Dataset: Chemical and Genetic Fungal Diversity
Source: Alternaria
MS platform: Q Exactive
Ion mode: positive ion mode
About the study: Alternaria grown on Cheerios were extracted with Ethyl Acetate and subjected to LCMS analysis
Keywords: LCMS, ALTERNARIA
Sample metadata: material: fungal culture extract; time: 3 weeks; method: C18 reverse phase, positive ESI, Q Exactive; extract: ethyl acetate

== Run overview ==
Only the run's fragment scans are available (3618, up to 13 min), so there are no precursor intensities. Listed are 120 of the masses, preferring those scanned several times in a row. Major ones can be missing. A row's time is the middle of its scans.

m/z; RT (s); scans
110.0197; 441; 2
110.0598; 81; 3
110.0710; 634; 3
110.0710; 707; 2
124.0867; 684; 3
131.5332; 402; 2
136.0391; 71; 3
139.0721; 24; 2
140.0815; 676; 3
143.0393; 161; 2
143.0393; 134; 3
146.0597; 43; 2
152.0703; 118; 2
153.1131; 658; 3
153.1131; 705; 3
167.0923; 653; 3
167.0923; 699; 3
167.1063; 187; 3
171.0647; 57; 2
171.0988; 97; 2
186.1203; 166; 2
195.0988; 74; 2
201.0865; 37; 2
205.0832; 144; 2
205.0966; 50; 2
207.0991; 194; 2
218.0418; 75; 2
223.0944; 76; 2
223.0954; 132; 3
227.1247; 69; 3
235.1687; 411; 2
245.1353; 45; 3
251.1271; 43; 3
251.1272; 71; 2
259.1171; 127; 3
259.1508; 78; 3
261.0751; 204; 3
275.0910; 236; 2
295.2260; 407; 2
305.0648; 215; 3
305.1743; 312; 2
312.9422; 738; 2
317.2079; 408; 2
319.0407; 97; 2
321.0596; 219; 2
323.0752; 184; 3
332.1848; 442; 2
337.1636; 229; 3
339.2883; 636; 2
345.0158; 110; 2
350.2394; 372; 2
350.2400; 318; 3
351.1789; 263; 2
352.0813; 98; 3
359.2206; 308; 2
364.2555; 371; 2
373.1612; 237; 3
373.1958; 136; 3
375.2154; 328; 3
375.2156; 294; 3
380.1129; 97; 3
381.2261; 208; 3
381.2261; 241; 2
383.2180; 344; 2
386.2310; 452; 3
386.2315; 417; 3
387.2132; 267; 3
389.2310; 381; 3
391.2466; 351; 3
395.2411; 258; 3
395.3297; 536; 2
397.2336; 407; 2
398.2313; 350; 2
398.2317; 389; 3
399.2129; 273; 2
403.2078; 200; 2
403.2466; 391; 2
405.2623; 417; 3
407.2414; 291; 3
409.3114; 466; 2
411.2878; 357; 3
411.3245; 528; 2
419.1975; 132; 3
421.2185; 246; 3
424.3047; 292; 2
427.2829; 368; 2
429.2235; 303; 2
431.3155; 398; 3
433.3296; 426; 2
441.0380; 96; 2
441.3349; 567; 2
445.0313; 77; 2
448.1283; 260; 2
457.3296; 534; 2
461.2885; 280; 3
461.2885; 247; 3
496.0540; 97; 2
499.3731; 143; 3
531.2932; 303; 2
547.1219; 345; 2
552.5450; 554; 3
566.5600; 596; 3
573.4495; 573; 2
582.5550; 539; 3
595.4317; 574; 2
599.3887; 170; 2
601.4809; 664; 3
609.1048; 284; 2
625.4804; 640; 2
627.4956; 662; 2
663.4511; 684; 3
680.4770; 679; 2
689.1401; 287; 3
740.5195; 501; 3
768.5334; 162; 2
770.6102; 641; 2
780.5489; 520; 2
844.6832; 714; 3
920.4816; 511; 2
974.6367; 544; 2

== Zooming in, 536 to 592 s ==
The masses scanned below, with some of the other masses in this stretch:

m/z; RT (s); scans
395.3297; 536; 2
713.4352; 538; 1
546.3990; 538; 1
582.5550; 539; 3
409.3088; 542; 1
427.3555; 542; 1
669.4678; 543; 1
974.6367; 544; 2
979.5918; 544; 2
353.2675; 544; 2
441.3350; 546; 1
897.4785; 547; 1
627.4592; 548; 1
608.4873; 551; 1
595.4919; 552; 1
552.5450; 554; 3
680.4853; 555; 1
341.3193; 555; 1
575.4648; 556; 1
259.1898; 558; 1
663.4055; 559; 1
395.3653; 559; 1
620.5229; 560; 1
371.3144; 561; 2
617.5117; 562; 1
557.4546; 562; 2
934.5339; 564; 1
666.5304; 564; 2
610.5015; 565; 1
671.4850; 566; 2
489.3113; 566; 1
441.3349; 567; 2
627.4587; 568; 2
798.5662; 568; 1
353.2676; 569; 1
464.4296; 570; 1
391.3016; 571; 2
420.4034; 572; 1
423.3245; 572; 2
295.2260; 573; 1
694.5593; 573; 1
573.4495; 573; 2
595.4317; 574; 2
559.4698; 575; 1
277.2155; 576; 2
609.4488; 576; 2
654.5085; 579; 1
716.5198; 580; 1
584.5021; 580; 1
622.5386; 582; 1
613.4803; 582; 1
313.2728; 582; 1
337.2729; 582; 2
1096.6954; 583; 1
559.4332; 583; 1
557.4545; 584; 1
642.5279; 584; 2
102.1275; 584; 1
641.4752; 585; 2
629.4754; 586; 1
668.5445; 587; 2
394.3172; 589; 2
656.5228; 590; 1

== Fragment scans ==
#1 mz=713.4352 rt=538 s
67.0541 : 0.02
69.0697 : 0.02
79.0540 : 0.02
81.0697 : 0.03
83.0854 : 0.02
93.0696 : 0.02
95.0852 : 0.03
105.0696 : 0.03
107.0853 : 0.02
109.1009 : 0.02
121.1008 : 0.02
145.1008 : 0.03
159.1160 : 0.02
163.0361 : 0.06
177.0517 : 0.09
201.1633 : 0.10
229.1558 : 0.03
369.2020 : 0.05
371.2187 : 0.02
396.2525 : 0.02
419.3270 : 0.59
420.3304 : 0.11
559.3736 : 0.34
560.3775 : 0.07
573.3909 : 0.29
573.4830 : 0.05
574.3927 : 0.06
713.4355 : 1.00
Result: Low-mass fragments fit 145.1008 C11H13+, 95.0852 C7H11+, 81.0697 C6H9+.

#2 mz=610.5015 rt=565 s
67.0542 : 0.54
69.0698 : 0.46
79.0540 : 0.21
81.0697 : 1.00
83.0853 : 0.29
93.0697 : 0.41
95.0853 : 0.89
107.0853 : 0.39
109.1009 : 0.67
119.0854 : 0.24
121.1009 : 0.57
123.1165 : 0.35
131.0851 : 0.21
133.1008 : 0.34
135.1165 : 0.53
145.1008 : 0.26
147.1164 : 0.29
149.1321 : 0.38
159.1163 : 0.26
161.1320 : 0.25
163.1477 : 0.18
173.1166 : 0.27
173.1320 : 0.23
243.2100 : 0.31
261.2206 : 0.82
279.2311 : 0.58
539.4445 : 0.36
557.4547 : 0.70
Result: Likely formula C36H64O6 ([M+NH4]+, ion C36H68NO6+).
Fragment ions:
  67.0542 C5H7+
  69.0698 C5H9+
  79.0540 C6H7+
  81.0697 C6H9+
  83.0853 C6H11+
  93.0697 C7H9+
  95.0853 C7H11+
  107.0853 C8H11+
  109.1009 C8H13+
  119.0854 C9H11+
  123.1165 C9H15+
  131.0851 C10H11+
  133.1008 C10H13+
  135.1165 C10H15+
  145.1008 C11H13+
  147.1164 C11H15+
  149.1321 C11H17+
  159.1163 C12H15+
  161.1320 C12H17+
  163.1477 C12H19+
  173.1166 C9H17O3+
  173.1320 C13H17+
  243.2100 C18H27+
  261.2206 C18H29O+
  279.2311 C18H31O2+
  539.4445 C36H59O3+
  557.4547 C36H61O4+ loss of 2 H2O + NH3

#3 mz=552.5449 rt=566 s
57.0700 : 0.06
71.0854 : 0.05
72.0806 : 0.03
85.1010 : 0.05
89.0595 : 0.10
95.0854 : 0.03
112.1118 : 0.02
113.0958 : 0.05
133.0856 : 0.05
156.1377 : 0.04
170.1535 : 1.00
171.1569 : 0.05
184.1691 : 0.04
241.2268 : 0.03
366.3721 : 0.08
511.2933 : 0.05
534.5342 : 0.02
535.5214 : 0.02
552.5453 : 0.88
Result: Likely formula C34H69N3O2 ([M+H]+, ion C34H70N3O2+). Likely class: Fatty Acyls.
Ranked candidates for C34H69N3O2 [M+H]+:
  CCCCCCCCCCCCCCCCCCCC(=O)NCCCCNCCCNC(=O)CCCCCC (in silico): 0.12
  not listed: 0.88
Fragment ions:
  57.0700 C4H9+
  71.0854 C5H11+
  85.1010 C6H13+
  113.0958 C7H13O+
  156.1377 C9H18NO+
  170.1535 C10H20NO+
  184.1691 C11H22NO+
  366.3721 C24H48NO+ loss of C10H22N2O
  552.5453 C34H70N3O2+ precursor

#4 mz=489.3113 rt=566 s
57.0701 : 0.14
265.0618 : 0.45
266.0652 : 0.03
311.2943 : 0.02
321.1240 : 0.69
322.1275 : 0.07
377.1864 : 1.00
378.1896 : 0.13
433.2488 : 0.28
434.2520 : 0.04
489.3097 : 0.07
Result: Likely formula C29H45O4P ([M+H]+, ion C29H46O4P+). Likely class: Organic phosphoric acids and derivatives.
Fragment ions:
  57.0701 C4H9+
  265.0618 C13H14O4P+
  321.1240 C17H22O4P+ loss of C12H24
  377.1864 C21H30O4P+ loss of C8H16
  433.2488 C25H38O4P+ loss of C4H8
  489.3097 C29H46O4P+ precursor

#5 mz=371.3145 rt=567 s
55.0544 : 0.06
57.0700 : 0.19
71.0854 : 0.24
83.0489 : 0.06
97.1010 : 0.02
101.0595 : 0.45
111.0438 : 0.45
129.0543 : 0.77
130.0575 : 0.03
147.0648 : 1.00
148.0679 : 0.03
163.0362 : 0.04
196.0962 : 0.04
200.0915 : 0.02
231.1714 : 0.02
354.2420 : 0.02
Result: Di(2-ethylhexyl) adipate, C22H42O4, [M+H]+, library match (level 2). SMILES O=C(CCCCC(=O)OCC(CC)CCCC)OCC(CC)CCCC. Belongs to Lipids and lipid-like molecules > Fatty Acyls.
Fragment ions:
  55.0544 C4H7+
  57.0700 C4H9+ (piece *CCCC)
  71.0854 C5H11+
  101.0595 C5H9O2+
  111.0438 C6H7O2+
  129.0543 C6H9O3+
  147.0648 C6H11O4+

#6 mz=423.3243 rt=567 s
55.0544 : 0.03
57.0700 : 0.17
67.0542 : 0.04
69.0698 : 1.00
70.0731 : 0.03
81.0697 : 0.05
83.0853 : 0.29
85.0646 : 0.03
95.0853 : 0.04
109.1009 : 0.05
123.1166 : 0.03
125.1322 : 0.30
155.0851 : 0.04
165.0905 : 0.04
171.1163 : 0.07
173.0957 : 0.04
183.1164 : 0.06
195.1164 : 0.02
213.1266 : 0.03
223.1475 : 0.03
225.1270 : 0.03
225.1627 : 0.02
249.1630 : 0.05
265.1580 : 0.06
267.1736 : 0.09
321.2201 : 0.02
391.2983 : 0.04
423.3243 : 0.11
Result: The ion is C29H43O2+.
Ranked candidates for C29H42O2 [M+H]+:
  COC1CC2(C)C(CCC2C(C)C=CC(C)C(C)C)c2cc3c(c(C)c21)CC(=O)CC3 (in silico): 0.06
  COC1CC(C(C)C=CC(C)C(C)C)C2(C)CCC3C(=C12)C=CC1=CC(=O)CCC13C: 0.05
  not listed: 0.89
Fragment ions:
  57.0700 C4H9+
  69.0698 C5H9+
  81.0697 C6H9+
  83.0853 C6H11+
  95.0853 C7H11+
  109.1009 C8H13+
  125.1322 C9H17+
  155.0851 C12H11+
  171.1163 C13H15+
  173.0957 C12H13O+
  183.1164 C14H15+
  249.1630 C19H21+ loss of C10H22O2
  265.1580 C19H21O+ loss of C10H22O
  267.1736 C19H23O+ loss of C10H20O
  391.2983 C28H39O+ loss of CH4O
  423.3243 C29H43O2+ precursor

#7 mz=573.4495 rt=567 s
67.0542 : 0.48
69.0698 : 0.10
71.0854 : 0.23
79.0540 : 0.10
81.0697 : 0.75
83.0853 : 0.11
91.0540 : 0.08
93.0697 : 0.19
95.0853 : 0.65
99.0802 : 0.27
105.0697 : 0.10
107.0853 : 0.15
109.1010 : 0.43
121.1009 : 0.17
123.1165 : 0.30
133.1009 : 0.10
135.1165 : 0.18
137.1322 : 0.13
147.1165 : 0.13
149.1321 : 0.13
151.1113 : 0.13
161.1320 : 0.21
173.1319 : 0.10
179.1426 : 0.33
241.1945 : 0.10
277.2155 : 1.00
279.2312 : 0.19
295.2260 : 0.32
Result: Ion formula probably C36H61O5+.
Fragment ions:
  67.0542 C5H7+
  69.0698 C5H9+
  71.0854 C5H11+
  79.0540 C6H7+
  81.0697 C6H9+
  83.0853 C6H11+
  91.0540 C7H7+
  93.0697 C7H9+
  95.0853 C7H11+
  99.0802 C6H11O+
  105.0697 C8H9+
  107.0853 C8H11+
  109.1010 C8H13+
  123.1165 C9H15+
  133.1009 C10H13+
  135.1165 C10H15+
  137.1322 C10H17+
  147.1165 C11H15+
  149.1321 C11H17+
  151.1113 C10H15O+
  161.1320 C12H17+
  173.1319 C13H17+
  179.1426 C12H19O+
  241.1945 C18H25+
  277.2155 C18H29O2+
  279.2312 C18H31O2+
  295.2260 C18H31O3+

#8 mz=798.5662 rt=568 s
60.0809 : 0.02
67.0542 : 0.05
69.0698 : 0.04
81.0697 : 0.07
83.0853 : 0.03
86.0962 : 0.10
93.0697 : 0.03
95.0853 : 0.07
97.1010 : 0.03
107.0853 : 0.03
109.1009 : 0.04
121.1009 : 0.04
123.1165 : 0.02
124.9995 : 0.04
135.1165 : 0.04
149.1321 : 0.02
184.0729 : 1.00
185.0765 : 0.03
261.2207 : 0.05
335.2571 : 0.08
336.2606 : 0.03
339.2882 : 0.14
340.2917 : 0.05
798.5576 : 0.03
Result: Low-mass fragments fit 95.0853 C7H11+, 86.0962 C5H12N+, 81.0697 C6H9+.

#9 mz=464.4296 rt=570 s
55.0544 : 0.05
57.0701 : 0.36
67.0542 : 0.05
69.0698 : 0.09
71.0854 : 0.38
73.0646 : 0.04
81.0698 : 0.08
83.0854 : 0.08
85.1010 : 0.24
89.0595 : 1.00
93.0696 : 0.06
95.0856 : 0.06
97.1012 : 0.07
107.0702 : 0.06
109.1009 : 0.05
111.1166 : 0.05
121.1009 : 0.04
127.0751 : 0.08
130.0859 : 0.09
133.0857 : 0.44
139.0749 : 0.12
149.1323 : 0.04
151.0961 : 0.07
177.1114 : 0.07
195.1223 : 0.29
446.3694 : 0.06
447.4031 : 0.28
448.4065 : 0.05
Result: Likely formula C26H54O5 ([M+NH4]+, ion C26H58NO5+).
Ranked candidates for C26H54O5 [M+NH4]+:
  2-[2-[2-(2-octadecoxyethoxy)ethoxy]ethoxy]ethanol, CCCCCCCCCCCCCCCCCCOCCOCCOCCOCCO: 0.46
  not listed: 0.54
Fragment ions:
  55.0544 C4H7+
  57.0701 C4H9+
  67.0542 C5H7+
  69.0698 C5H9+
  71.0854 C5H11+
  73.0646 C4H9O+
  81.0698 C6H9+
  83.0854 C6H11+
  85.1010 C6H13+
  93.0696 C7H9+
  95.0856 C7H11+
  97.1012 C7H13+
  107.0702 C4H11O3+
  109.1009 C8H13+
  111.1166 C8H15+
  127.0751 C7H11O2+
  139.0749 C8H11O2+
  151.0961 C6H15O4+
  195.1223 C8H19O5+
  447.4031 C26H55O5+ loss of NH3

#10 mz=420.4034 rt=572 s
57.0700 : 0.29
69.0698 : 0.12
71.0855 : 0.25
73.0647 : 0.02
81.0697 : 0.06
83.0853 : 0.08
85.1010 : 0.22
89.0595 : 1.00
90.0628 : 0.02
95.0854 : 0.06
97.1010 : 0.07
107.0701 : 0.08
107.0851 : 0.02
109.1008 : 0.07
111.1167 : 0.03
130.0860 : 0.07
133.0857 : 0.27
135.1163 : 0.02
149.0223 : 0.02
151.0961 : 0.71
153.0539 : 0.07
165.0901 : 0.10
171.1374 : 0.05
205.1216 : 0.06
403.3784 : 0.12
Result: Likely formula C24H50O4 ([M+NH4]+, ion C24H54NO4+). Likely class: Organooxygen compounds.
Ranked candidates for C24H50O4 [M+NH4]+:
  2-[2-(2-octadecoxyethoxy)ethoxy]ethanol, CCCCCCCCCCCCCCCCCCOCCOCCOCCO: 0.46
  CC(C)CCCCCCCCCCCCCCCOCCOCCOCCO (in silico): 0.06
  not listed: 0.48
Fragment ions:
  57.0700 C4H9+
  69.0698 C5H9+
  71.0855 C5H11+
  81.0697 C6H9+
  83.0853 C6H11+
  85.1010 C6H13+
  95.0854 C7H11+
  97.1010 C7H13+
  107.0701 C4H11O3+
  109.1008 C8H13+
  151.0961 C6H15O4+
  171.1374 C10H19O2+
  403.3784 C24H51O4+ loss of NH3

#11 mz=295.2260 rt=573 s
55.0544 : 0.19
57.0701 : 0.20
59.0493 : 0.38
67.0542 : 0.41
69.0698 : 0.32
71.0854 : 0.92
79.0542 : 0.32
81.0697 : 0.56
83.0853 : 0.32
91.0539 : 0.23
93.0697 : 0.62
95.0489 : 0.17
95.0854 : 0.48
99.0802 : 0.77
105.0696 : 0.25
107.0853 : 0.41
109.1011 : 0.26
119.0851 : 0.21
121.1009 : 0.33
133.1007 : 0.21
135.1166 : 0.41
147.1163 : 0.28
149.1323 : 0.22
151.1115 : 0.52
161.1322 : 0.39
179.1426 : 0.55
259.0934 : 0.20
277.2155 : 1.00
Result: Tentatively the lipid FA 18:3;O (C18H30O3, [M+H]+).
Fragment ions:
  55.0544 C4H7+
  57.0701 C4H9+
  59.0493 C3H7O+
  67.0542 C5H7+
  69.0698 C5H9+
  71.0854 C5H11+
  79.0542 C6H7+
  81.0697 C6H9+
  83.0853 C6H11+
  91.0539 C7H7+
  93.0697 C7H9+
  95.0489 C6H7O+
  95.0854 C7H11+
  99.0802 C6H11O+ loss of C12H20O2
  105.0696 C8H9+ loss of C10H22O3
  107.0853 C8H11+ loss of C10H20O3
  109.1011 C8H13+ loss of C10H18O3
  119.0851 C9H11+ loss of C9H20O3
  133.1007 C10H13+ loss of C8H18O3
  135.1166 C10H15+ loss of C8H16O3
  147.1163 C11H15+ loss of C7H16O3
  149.1323 C11H17+ loss of C7H14O3
  151.1115 C10H15O+ loss of C8H16O2
  161.1322 C12H17+ loss of C6H14O3
  179.1426 C12H19O+ loss of C6H12O2
  277.2155 C18H29O2+ loss of H2O

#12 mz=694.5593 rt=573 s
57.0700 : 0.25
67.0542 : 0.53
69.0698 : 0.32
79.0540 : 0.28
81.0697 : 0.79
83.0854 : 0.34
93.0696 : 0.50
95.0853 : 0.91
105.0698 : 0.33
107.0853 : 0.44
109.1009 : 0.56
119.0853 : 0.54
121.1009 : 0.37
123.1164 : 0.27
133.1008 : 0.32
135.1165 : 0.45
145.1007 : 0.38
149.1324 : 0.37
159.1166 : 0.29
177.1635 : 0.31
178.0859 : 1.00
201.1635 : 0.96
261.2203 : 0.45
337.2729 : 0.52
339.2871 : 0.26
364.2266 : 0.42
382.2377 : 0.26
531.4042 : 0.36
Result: Level 4: C41H75NO7 | [M+H]+.
Fragment ions:
  57.0700 C4H9+
  67.0542 C5H7+
  69.0698 C5H9+
  79.0540 C6H7+
  81.0697 C6H9+
  83.0854 C6H11+
  93.0696 C7H9+
  95.0853 C7H11+
  105.0698 C8H9+
  107.0853 C8H11+
  109.1009 C8H13+
  119.0853 C9H11+
  123.1164 C9H15+
  133.1008 C10H13+
  135.1165 C10H15+
  145.1007 C11H13+
  149.1324 C11H17+
  159.1166 C12H15+
  177.1635 C13H21+
  178.0859 C10H12NO2+
  201.1635 C15H21+
  261.2203 C18H29O+
  337.2729 C21H37O3+
  364.2266 C24H30NO2+

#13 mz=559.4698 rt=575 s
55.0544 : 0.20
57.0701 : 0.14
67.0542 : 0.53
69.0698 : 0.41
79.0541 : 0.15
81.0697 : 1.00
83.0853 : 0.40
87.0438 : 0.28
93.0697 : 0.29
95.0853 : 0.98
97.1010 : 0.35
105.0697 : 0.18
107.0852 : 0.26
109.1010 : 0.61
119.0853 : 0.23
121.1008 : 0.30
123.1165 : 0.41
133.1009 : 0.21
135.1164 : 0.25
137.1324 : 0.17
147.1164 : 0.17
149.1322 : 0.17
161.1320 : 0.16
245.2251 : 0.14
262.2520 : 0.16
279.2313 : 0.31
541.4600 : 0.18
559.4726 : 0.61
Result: Ion formula probably C36H63O4+.
Fragment ions:
  55.0544 C4H7+
  57.0701 C4H9+
  67.0542 C5H7+
  69.0698 C5H9+
  79.0541 C6H7+
  81.0697 C6H9+
  83.0853 C6H11+
  87.0438 C4H7O2+
  93.0697 C7H9+
  95.0853 C7H11+
  97.1010 C7H13+
  105.0697 C8H9+
  107.0852 C8H11+
  109.1010 C8H13+
  119.0853 C9H11+
  123.1165 C9H15+
  133.1009 C10H13+
  135.1164 C10H15+
  137.1324 C10H17+
  147.1164 C11H15+
  149.1322 C11H17+
  161.1320 C12H17+
  245.2251 C18H29+
  279.2313 C18H31O2+
  541.4600 C36H61O3+ loss of H2O
  559.4726 C36H63O4+ precursor

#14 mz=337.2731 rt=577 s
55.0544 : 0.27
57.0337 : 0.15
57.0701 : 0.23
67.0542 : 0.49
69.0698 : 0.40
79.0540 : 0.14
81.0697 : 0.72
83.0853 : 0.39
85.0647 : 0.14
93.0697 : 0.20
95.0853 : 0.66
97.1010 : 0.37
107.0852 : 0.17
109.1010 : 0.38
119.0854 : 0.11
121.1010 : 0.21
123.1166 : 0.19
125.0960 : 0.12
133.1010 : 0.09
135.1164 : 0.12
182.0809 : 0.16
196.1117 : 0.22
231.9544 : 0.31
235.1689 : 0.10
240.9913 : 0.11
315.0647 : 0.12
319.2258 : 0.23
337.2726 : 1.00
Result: The ion is C21H37O3+.
Fragment ions:
  55.0544 C4H7+
  57.0337 C3H5O+
  57.0701 C4H9+
  67.0542 C5H7+
  69.0698 C5H9+
  79.0540 C6H7+
  81.0697 C6H9+
  83.0853 C6H11+
  85.0647 C5H9O+
  93.0697 C7H9+
  95.0853 C7H11+
  97.1010 C7H13+
  107.0852 C8H11+
  109.1010 C8H13+
  119.0854 C9H11+
  123.1166 C9H15+
  125.0960 C8H13O+
  133.1010 C10H13+
  135.1164 C10H15+
  235.1689 C15H23O2+ loss of C6H14O
  337.2726 C21H37O3+ precursor

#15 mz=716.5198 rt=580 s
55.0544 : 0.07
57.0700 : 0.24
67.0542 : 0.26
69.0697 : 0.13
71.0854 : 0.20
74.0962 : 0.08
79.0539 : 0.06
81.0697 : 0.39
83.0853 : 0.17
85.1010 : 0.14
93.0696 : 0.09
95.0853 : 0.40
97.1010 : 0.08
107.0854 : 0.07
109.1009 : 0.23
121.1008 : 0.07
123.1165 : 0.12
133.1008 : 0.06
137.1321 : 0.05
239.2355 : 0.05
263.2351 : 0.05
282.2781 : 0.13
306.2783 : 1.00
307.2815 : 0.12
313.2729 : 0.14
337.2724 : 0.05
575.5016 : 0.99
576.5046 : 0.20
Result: [M+H]+ of PE 34:2, C39H74NO8P (rule-based lipid annotation). Sum composition; the individual chains are not resolved.
Fragment ions:
  55.0544 C4H7+
  57.0700 C4H9+
  67.0542 C5H7+
  69.0697 C5H9+
  71.0854 C5H11+
  74.0962 C4H12N+
  79.0539 C6H7+
  81.0697 C6H9+
  83.0853 C6H11+
  85.1010 C6H13+
  93.0696 C7H9+
  95.0853 C7H11+
  97.1010 C7H13+
  107.0854 C8H11+
  109.1009 C8H13+
  123.1165 C9H15+
  133.1008 C10H13+
  137.1321 C10H17+
  239.2355 C16H31O+
  282.2781 C18H36NO+
  306.2783 C20H36NO+
  313.2729 C19H37O3+
  337.2724 C21H37O3+
  575.5016 C37H67O4+ loss of C2H8NO4P

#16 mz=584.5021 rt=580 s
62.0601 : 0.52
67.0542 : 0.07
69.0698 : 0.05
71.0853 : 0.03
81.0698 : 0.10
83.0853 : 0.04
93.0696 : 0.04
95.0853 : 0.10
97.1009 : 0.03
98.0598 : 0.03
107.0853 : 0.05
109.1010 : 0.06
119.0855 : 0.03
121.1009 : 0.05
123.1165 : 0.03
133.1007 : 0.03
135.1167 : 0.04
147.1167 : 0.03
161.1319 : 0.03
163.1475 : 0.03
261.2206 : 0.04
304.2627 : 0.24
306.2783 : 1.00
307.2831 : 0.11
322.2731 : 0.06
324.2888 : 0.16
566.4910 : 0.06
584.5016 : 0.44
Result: Likely formula C38H65NO3 ([M+H]+, ion C38H66NO3+).
Ranked candidates for C38H65NO3 [M+H]+:
  CCC=CCC=CCC=CCCCCCCCC(=O)OCCNC(=O)CCCCCCCC=CCC=CCCCCC (in silico): 0.10
  CCC=CCC=CCC=CCCCCCCCC(=O)N(CCO)C(=O)CCCCCCCC=CCC=CCCCCC (in silico): 0.05
  not listed: 0.85
Fragment ions:
  62.0601 C2H8NO+
  67.0542 C5H7+
  69.0698 C5H9+
  81.0698 C6H9+
  93.0696 C7H9+
  95.0853 C7H11+
  107.0853 C8H11+
  109.1010 C8H13+
  304.2627 C20H34NO+
  306.2783 C20H36NO+
  322.2731 C20H36NO2+
  324.2888 C20H38NO2+
  566.4910 C38H64NO2+ loss of H2O
  584.5016 C38H66NO3+ precursor

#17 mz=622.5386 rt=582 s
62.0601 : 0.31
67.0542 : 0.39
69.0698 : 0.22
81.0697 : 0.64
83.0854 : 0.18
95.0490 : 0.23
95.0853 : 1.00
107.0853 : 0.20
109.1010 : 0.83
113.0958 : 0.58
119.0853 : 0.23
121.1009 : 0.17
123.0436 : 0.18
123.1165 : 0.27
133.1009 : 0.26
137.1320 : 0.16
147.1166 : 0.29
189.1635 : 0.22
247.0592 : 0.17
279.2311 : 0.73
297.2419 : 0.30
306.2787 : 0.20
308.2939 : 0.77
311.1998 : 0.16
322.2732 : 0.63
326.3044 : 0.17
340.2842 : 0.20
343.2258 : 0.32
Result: The ion is C38H72NO5+.
Fragment ions:
  62.0601 C2H8NO+
  67.0542 C5H7+
  69.0698 C5H9+
  81.0697 C6H9+
  83.0854 C6H11+
  95.0490 C6H7O+
  95.0853 C7H11+
  107.0853 C8H11+
  109.1010 C8H13+
  113.0958 C7H13O+
  119.0853 C9H11+
  123.0436 C7H7O2+
  123.1165 C9H15+
  133.1009 C10H13+
  137.1320 C10H17+
  147.1166 C11H15+
  189.1635 C14H21+
  279.2311 C18H31O2+
  297.2419 C18H33O3+
  306.2787 C20H36NO+
  308.2939 C20H38NO+
  311.1998 C21H27O2+
  322.2732 C20H36NO2+
  326.3044 C20H40NO2+
  340.2842 C20H38NO3+

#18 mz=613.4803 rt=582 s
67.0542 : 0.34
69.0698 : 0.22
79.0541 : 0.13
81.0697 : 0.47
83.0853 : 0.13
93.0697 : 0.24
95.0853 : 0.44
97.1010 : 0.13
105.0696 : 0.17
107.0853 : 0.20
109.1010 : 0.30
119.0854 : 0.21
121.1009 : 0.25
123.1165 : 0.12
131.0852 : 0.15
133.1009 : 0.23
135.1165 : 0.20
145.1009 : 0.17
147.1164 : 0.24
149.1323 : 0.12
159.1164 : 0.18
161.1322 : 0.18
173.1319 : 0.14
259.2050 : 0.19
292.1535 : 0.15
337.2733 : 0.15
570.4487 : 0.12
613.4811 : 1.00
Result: Likely formula C39H64O5 ([M+H]+, ion C39H65O5+). Likely class: Glycerolipids.
Fragment ions:
  67.0542 C5H7+
  69.0698 C5H9+
  79.0541 C6H7+
  81.0697 C6H9+
  83.0853 C6H11+
  93.0697 C7H9+
  95.0853 C7H11+
  97.1010 C7H13+
  105.0696 C8H9+
  107.0853 C8H11+
  109.1010 C8H13+
  119.0854 C9H11+
  123.1165 C9H15+
  131.0852 C10H11+
  133.1009 C10H13+
  135.1165 C10H15+
  145.1009 C11H13+
  147.1164 C11H15+
  149.1323 C11H17+
  159.1164 C12H15+
  161.1322 C12H17+
  173.1319 C13H17+
  259.2050 C18H27O+
  337.2733 C21H37O3+
  613.4811 C39H65O5+ precursor

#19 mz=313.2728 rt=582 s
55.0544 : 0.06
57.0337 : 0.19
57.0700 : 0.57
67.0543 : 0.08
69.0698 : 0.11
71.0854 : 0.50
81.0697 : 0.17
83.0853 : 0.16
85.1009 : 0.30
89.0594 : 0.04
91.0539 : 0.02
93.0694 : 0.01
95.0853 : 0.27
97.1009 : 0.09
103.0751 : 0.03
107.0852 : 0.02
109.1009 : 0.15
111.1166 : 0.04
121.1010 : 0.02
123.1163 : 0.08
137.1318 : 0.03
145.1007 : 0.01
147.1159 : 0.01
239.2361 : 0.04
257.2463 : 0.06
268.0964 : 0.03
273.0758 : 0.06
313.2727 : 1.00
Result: The ion is C19H37O3+. Likely class: Glycerolipids.
Fragment ions:
  55.0544 C4H7+
  57.0337 C3H5O+
  57.0700 C4H9+
  67.0543 C5H7+
  69.0698 C5H9+
  71.0854 C5H11+
  81.0697 C6H9+
  83.0853 C6H11+
  85.1009 C6H13+
  91.0539 C7H7+
  95.0853 C7H11+
  97.1009 C7H13+
  103.0751 C5H11O2+
  109.1009 C8H13+
  111.1166 C8H15+
  123.1163 C9H15+ loss of C10H22O3
  137.1318 C10H17+ loss of C9H20O3
  239.2361 C16H31O+ loss of C3H6O2
  257.2463 C16H33O2+ loss of C3H4O
  313.2727 C19H37O3+ precursor

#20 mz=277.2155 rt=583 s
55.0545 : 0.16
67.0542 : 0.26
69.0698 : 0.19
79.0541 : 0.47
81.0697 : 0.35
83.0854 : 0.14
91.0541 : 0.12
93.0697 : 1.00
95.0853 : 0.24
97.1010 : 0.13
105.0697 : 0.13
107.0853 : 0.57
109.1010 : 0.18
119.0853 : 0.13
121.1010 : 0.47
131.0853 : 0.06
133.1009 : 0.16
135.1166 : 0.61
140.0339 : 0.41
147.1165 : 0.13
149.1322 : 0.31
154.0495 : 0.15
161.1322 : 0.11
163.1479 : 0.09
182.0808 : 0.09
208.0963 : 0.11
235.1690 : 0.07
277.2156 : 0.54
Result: Comes out with scan 11, and together they fit one molecule, C18H30O3, as [M+H]+ there and [M+H-H2O]+ here. So this ion is probably C18H29O2+.
Fragment ions:
  55.0545 C4H7+
  67.0542 C5H7+
  69.0698 C5H9+
  79.0541 C6H7+ loss of C12H22O2
  81.0697 C6H9+ loss of C12H20O2
  83.0854 C6H11+ loss of C12H18O2
  91.0541 C7H7+ loss of C11H22O2
  93.0697 C7H9+ loss of C11H20O2
  95.0853 C7H11+ loss of C11H18O2
  97.1010 C7H13+ loss of C11H16O2
  105.0697 C8H9+ loss of C10H20O2
  107.0853 C8H11+ loss of C10H18O2
  109.1010 C8H13+ loss of C10H16O2
  119.0853 C9H11+ loss of C9H18O2
  131.0853 C10H11+ loss of C8H18O2
  133.1009 C10H13+ loss of C8H16O2
  135.1166 C10H15+ loss of C8H14O2
  147.1165 C11H15+ loss of C7H14O2
  149.1322 C11H17+ loss of C7H12O2
  161.1322 C12H17+ loss of C6H12O2
  163.1479 C12H19+ loss of C6H10O2
  235.1690 C15H23O2+ loss of C3H6
  277.2156 C18H29O2+ precursor

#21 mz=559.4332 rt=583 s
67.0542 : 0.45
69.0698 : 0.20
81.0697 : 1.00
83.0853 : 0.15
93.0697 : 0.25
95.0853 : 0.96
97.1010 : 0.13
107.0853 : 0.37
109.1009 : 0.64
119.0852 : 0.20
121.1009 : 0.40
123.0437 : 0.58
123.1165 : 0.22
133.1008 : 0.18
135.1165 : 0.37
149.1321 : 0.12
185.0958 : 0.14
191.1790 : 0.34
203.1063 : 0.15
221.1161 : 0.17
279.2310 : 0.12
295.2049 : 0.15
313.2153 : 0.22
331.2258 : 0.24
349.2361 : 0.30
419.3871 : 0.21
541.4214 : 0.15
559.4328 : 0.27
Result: The ion is C35H59O5+.
Fragment ions:
  67.0542 C5H7+
  69.0698 C5H9+
  81.0697 C6H9+
  83.0853 C6H11+
  93.0697 C7H9+
  95.0853 C7H11+
  97.1010 C7H13+
  107.0853 C8H11+
  109.1009 C8H13+
  119.0852 C9H11+
  123.0437 C7H7O2+
  123.1165 C9H15+
  133.1008 C10H13+
  135.1165 C10H15+
  149.1321 C11H17+
  185.0958 C13H13O+
  191.1790 C14H23+
  203.1063 C13H15O2+
  221.1161 C13H17O3+
  279.2310 C18H31O2+
  295.2049 C21H27O+
  313.2153 C21H29O2+
  331.2258 C21H31O3+
  349.2361 C21H33O4+
  419.3871 C28H51O2+ loss of C7H8O3
  559.4328 C35H59O5+ precursor

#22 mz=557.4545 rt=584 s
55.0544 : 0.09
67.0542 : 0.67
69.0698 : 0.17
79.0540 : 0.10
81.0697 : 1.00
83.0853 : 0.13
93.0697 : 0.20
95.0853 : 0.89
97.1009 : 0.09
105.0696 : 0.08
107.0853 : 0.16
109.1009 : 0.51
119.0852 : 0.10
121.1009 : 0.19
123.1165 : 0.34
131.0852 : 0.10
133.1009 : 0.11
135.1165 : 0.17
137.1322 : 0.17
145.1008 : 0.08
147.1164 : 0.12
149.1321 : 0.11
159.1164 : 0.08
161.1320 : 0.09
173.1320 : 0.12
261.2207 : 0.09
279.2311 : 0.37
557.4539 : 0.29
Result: The ion is C36H61O4+. Likely class: Fatty Acyls.
Fragment ions:
  55.0544 C4H7+
  67.0542 C5H7+
  69.0698 C5H9+
  79.0540 C6H7+
  81.0697 C6H9+
  83.0853 C6H11+
  93.0697 C7H9+
  95.0853 C7H11+
  97.1009 C7H13+
  105.0696 C8H9+
  107.0853 C8H11+
  109.1009 C8H13+
  119.0852 C9H11+
  123.1165 C9H15+
  131.0852 C10H11+
  133.1009 C10H13+
  135.1165 C10H15+
  137.1322 C10H17+
  145.1008 C11H13+
  147.1164 C11H15+
  149.1321 C11H17+
  159.1164 C12H15+
  161.1320 C12H17+
  173.1320 C13H17+
  261.2207 C18H29O+
  279.2311 C18H31O2+
  557.4539 C36H61O4+ precursor

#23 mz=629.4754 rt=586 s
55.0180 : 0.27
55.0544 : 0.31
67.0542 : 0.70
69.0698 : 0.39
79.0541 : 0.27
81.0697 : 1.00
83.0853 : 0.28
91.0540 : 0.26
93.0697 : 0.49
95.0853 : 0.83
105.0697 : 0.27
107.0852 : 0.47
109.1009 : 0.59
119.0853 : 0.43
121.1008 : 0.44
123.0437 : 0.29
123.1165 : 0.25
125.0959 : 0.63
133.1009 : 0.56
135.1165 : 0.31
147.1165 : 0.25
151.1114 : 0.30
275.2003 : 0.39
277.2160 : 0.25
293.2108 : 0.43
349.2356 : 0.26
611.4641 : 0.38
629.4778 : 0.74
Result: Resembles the [M+H]+ spectrum of DG 36:6 (m/z 613.4827); the precursor differs by +O. Likely C39H64O6, observed as [M+H]+. Treat the relationship as a lead only.
Fragment ions:
  55.0544 C4H7+
  67.0542 C5H7+
  69.0698 C5H9+
  79.0541 C6H7+
  81.0697 C6H9+
  83.0853 C6H11+
  91.0540 C7H7+
  93.0697 C7H9+
  95.0853 C7H11+
  105.0697 C8H9+
  107.0852 C8H11+
  109.1009 C8H13+
  119.0853 C9H11+
  123.1165 C9H15+
  125.0959 C8H13O+
  133.1009 C10H13+
  135.1165 C10H15+
  147.1165 C11H15+
  151.1114 C10H15O+
  275.2003 C18H27O2+
  277.2160 C18H29O2+
  629.4778 C39H65O6+ precursor

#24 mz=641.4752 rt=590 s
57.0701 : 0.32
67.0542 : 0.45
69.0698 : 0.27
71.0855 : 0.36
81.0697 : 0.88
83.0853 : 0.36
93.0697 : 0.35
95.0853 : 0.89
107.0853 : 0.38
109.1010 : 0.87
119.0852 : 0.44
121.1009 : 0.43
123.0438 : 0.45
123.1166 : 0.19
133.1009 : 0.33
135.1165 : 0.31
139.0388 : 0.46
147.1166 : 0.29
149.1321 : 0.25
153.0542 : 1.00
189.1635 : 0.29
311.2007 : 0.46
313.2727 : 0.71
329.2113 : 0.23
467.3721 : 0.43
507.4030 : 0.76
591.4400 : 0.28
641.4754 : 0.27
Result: Ion formula probably C40H65O6+.
Ranked candidates for C40H64O6 [M+H]+:
  CCCCCC=CCC=CCCCCCCCC(=O)OCC(C)CCCC(C)C1=CCC2(C)OC3=C(CC12)C(=O)C(OC)CC3O (in silico): 0.11
  not listed: 0.89
Fragment ions:
  57.0701 C4H9+
  67.0542 C5H7+
  69.0698 C5H9+
  71.0855 C5H11+
  81.0697 C6H9+
  83.0853 C6H11+
  93.0697 C7H9+
  95.0853 C7H11+
  107.0853 C8H11+
  109.1010 C8H13+
  119.0852 C9H11+
  123.0438 C7H7O2+
  123.1166 C9H15+
  133.1009 C10H13+
  135.1165 C10H15+
  139.0388 C7H7O3+
  147.1166 C11H15+
  149.1321 C11H17+
  153.0542 C8H9O3+
  189.1635 C14H21+
  311.2007 C21H27O2+
  313.2727 C19H37O3+
  329.2113 C21H29O3+
  467.3721 C28H51O5+ loss of C12H14O
  507.4030 C31H55O5+ loss of C9H10O
  591.4400 C39H59O4+
  641.4754 C40H65O6+ precursor

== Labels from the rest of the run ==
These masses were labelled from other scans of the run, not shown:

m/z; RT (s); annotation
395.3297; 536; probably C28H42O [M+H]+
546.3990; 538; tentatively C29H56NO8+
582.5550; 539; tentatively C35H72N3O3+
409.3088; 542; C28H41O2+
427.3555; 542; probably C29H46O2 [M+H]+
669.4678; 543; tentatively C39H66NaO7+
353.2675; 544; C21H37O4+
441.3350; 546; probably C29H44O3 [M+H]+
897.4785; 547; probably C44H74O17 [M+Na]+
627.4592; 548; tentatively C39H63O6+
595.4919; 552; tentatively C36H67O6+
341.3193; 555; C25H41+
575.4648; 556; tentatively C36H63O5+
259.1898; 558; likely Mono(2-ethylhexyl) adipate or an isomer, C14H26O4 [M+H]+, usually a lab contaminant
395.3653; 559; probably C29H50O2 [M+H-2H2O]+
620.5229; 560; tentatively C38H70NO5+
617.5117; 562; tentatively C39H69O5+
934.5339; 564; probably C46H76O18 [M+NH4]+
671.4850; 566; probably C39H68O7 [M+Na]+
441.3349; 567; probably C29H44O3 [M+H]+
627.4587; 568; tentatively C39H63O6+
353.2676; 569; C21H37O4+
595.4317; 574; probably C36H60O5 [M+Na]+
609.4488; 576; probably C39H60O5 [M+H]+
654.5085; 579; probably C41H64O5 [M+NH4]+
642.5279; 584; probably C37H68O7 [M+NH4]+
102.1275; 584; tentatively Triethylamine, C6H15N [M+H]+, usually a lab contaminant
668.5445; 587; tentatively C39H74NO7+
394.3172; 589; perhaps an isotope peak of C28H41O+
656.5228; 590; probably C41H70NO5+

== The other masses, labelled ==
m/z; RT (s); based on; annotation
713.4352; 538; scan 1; not assigned
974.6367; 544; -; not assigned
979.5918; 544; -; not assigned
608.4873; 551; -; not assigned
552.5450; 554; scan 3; probably C34H69N3O2 [M+H]+
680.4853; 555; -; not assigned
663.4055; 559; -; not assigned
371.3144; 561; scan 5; putatively Di(2-ethylhexyl) adipate, C22H42O4 [M+H]+, usually a lab contaminant
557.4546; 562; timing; probably [M+H-2H2O]+ of the molecule that gives 610.5015 (C36H64O6)
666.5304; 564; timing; probably [M+NH4]+ of the molecule that gives 671.4850 (C39H68O7)
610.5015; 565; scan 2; probably C36H64O6 [M+NH4]+
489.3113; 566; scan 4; probably C29H45O4P [M+H]+
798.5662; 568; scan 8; not assigned
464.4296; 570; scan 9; probably C26H54O5 [M+NH4]+
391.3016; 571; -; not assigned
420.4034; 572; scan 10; probably C24H50O4 [M+NH4]+
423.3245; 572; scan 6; C29H43O2+
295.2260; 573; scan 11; tentatively FA 18:3;O, C18H30O3 [M+H]+
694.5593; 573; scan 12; probably C41H75NO7 [M+H]+
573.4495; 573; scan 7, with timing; probably [M+H]+ of the molecule that gives 595.4317 (C36H60O5)
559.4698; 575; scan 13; tentatively C36H63O4+
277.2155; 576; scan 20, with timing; probably [M+H-H2O]+ of the molecule that gives 295.2260 (tentatively FA 18:3;O)
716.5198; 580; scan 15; PE 34:2, C39H74NO8P [M+H]+
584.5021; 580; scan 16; probably C38H65NO3 [M+H]+
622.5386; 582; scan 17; C38H72NO5+
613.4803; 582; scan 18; probably C39H64O5 [M+H]+
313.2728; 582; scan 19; C19H37O3+
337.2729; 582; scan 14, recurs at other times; C21H37O3+ (perhaps background, or a peak's tail)
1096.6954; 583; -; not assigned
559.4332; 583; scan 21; C35H59O5+
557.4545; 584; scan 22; C36H61O4+
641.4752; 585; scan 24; tentatively C40H65O6+
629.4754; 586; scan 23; probably C39H64O6 [M+H]+

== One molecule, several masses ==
- At 565 s, 2 masses probably come from one molecule, C36H64O6: 610.5015 [M+NH4]+ and 557.4546 [M+H-2H2O]+.
- At 566 s, 2 masses probably come from one molecule, C39H68O7: 671.4850 [M+Na]+ and 666.5304 [M+NH4]+.
- At 573 s, 2 masses probably come from one molecule, tentatively FA 18:3;O (C18H30O3): 295.2260 [M+H]+ and 277.2155 [M+H-H2O]+.
- At 574 s, 2 masses probably come from one molecule, C36H60O5: 595.4317 [M+Na]+ and 573.4495 [M+H]+.